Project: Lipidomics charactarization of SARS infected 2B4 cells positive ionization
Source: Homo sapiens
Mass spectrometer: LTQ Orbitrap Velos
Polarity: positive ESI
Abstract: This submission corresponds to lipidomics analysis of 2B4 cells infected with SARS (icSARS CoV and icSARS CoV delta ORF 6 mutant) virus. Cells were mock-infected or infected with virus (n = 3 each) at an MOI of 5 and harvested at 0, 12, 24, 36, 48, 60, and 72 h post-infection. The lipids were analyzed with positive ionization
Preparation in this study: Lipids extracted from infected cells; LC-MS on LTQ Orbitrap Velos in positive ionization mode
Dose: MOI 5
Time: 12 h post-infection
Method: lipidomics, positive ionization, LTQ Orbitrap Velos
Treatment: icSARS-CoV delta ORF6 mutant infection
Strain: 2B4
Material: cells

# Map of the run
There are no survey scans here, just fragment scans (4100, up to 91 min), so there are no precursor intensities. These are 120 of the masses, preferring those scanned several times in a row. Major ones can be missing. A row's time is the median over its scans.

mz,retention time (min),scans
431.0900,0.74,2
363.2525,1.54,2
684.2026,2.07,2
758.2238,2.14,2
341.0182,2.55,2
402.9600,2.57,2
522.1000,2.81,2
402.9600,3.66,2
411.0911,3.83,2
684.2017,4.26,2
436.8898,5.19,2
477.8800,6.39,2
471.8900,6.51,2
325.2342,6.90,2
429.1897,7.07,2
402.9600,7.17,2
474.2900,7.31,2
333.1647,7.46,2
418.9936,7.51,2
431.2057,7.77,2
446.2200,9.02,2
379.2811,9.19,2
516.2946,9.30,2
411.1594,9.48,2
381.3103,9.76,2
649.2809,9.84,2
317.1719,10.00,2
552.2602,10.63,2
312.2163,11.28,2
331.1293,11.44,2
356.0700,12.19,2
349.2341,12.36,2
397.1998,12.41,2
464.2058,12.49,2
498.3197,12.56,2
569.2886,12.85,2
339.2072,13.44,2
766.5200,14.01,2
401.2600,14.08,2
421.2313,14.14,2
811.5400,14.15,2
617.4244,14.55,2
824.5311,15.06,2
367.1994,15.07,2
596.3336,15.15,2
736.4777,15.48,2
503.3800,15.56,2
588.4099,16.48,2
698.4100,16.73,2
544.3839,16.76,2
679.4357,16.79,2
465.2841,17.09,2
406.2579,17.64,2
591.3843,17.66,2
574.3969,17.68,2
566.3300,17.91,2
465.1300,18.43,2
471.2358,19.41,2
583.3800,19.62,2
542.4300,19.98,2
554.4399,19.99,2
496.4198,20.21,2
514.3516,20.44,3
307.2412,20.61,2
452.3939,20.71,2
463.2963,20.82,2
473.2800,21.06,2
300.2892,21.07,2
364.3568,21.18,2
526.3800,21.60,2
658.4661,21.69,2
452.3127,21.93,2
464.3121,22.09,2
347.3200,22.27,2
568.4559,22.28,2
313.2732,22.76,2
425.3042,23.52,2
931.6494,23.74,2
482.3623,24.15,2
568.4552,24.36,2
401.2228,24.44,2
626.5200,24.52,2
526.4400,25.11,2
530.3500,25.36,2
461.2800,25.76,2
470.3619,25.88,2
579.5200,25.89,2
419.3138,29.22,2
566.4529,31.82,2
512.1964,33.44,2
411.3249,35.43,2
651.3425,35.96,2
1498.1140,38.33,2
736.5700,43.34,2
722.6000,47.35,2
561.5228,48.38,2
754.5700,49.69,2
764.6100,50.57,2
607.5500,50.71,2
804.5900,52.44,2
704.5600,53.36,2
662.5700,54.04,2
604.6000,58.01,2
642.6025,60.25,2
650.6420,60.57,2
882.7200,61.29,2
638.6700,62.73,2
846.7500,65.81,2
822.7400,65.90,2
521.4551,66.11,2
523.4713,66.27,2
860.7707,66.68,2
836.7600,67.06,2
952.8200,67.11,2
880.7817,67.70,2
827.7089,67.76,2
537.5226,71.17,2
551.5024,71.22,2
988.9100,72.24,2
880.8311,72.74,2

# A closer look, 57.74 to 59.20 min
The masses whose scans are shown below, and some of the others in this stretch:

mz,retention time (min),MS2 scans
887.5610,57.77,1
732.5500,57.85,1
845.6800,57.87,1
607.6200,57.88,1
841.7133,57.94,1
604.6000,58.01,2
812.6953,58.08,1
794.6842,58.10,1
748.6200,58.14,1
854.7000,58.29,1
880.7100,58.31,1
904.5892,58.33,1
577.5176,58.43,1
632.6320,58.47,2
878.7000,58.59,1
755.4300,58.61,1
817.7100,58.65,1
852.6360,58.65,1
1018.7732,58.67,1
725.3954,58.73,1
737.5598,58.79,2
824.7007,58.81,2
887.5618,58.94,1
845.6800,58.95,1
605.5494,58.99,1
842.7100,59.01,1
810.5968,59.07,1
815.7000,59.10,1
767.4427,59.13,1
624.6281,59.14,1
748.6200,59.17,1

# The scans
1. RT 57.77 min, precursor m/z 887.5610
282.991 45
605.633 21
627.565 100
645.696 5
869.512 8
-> Probably PI 38:4, C47H83O13P, as [M+H]+. A better scan would help confirm this. Confidence 0.71.

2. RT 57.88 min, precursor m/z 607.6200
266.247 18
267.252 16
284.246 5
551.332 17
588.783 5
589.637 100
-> Best ion formula, uncertain: C40H80NO2+. The selected precursor is its M+1 isotope peak.

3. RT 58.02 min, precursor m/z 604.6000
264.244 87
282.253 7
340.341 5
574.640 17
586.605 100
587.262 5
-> Ion formula C40H78NO2+; adduct and structure open. A better scan would help confirm this. Much of the strong signal is not assigned to this ion.

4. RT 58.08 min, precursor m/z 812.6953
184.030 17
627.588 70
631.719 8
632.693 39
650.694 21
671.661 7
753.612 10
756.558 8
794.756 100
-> Best ion formula, uncertain: C48H94NO8+.

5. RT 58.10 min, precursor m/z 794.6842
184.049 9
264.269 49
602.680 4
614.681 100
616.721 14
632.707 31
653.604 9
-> Best ion formula, uncertain: C48H92NO7+.

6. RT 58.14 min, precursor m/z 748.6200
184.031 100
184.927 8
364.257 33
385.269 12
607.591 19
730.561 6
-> Best ion formula, uncertain: C42H87NO7P+. A better scan would help confirm this.

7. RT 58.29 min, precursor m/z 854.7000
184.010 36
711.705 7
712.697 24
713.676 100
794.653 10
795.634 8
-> Likely formula C50H96NO7P ([M+H]+, ion C50H97NO7P+). A better scan would help confirm this. Confidence 0.80.
Fragment ions: 712.697: C48H90NO2+; 794.653: C48H91O6P+•

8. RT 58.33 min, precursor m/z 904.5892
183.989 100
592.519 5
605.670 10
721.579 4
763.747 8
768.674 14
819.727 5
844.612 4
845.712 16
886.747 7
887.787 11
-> Best ion formula, uncertain: C47H87NO13P+. A better scan would help confirm this.

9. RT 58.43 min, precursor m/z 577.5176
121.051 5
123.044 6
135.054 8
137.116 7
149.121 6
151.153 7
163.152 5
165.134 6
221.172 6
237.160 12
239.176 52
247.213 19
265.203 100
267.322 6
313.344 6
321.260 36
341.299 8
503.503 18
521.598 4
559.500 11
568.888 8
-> Ion formula C37H69O4+; adduct and structure open. A better scan would help confirm this. Much of the strong signal is not assigned to this ion.

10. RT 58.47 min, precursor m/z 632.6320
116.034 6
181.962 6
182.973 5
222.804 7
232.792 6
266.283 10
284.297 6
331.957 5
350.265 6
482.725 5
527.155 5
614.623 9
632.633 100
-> Best ion formula, uncertain: C42H82NO2+.

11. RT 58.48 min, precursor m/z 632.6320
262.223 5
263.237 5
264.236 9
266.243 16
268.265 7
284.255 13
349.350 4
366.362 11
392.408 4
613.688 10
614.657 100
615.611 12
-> Likely inorganic or metal-containing ion. A better scan would help confirm this. Confidence 0.78.

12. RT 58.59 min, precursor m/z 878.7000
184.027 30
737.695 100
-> Best ion formula, uncertain: C52H97NO7P+. A better scan would help confirm this. Confidence 0.61.

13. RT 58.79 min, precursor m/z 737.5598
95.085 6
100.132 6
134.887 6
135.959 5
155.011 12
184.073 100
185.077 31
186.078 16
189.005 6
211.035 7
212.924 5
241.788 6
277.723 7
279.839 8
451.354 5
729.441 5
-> Probably SM 37:5;O2, C42H77N2O6P, as [M+H]+. Confidence 0.75.
Fragment ions: 95.085: C7H11+; 155.011: C3H8O5P+; 184.073: C5H15NO4P+

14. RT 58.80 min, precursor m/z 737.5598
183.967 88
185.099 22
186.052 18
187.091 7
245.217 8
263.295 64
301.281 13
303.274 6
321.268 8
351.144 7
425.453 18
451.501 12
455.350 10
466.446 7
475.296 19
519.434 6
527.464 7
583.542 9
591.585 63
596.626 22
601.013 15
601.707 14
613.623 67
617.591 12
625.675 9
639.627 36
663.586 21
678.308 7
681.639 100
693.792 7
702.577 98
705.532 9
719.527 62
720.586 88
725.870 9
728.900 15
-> Best ion formula, uncertain: C42H78N2O6P+. A better scan would help confirm this. Much of the strong signal is not assigned to this ion.

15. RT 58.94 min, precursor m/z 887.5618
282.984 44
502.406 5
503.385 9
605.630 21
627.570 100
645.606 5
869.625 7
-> Likely formula C45H85O13P ([M+Na]+, ion C45H85NaO13P+). Confidence 0.90. Class: Glycerophospholipids. A better scan would help confirm this.

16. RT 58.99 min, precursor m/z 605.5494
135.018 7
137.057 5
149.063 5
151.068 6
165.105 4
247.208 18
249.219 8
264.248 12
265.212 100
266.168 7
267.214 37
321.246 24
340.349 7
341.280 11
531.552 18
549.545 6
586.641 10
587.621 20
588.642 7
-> Ion formula C39H73O4+; adduct and structure open. A better scan would help confirm this.

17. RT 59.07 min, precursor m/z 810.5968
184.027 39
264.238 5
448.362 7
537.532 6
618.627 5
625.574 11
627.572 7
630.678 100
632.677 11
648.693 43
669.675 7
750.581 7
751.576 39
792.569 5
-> Best ion formula, uncertain: C46H85NO8P+. Much of the strong signal is not assigned to this ion.

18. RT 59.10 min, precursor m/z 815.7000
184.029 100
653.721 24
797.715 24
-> A weak lead: SM 42:1;O2, C47H95N2O6P, [M+H]+. Confidence 0.53.
Fragment ions: 184.029: C8H9O3P+•

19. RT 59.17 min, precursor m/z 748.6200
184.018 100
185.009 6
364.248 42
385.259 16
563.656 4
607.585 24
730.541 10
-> Best ion formula, uncertain: C42H87NO7P+. A better scan would help confirm this. Much of the strong signal is not assigned to this ion.

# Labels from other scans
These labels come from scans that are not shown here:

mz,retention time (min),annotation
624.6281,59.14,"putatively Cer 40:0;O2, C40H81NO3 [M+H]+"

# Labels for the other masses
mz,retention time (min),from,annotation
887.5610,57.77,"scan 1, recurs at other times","likely PI 38:4, C47H83O13P [M+H]+ (perhaps background, or a peak's tail)"
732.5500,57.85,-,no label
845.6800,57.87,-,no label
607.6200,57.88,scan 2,perhaps an isotope peak of C40H80NO2+
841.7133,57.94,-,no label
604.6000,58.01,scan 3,probably C40H78NO2+ (the spectrum may be mixed)
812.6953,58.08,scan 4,tentatively C48H94NO8+
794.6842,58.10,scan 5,tentatively C48H92NO7+
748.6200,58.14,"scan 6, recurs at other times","tentatively C42H87NO7P+ (perhaps background, or a peak's tail)"
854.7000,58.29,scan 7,probably C50H96NO7P [M+H]+
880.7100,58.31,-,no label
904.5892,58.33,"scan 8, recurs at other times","tentatively C47H87NO13P+ (perhaps background, or a peak's tail)"
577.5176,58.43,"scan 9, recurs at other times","probably C37H69O4+ (the spectrum may be mixed) (perhaps background, or a peak's tail)"
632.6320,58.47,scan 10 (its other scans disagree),tentatively C42H82NO2+
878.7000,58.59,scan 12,tentatively C52H97NO7P+
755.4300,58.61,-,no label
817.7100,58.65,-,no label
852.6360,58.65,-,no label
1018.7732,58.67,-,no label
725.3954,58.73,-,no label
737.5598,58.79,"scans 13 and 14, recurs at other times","likely SM 37:5;O2, C42H77N2O6P [M+H]+ (perhaps background, or a peak's tail)"
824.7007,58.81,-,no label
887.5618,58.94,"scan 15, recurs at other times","probably C45H85O13P [M+Na]+ (perhaps background, or a peak's tail)"
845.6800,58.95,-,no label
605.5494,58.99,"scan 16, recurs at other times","probably C39H73O4+ (perhaps background, or a peak's tail)"
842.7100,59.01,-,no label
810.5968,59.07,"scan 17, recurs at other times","tentatively C46H85NO8P+ (the spectrum may be mixed) (perhaps background, or a peak's tail)"
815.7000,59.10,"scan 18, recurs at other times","tentatively SM 42:1;O2, C47H95N2O6P [M+H]+ (perhaps background, or a peak's tail)"
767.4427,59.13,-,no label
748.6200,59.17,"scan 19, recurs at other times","tentatively C42H87NO7P+ (the spectrum may be mixed) (perhaps background, or a peak's tail)"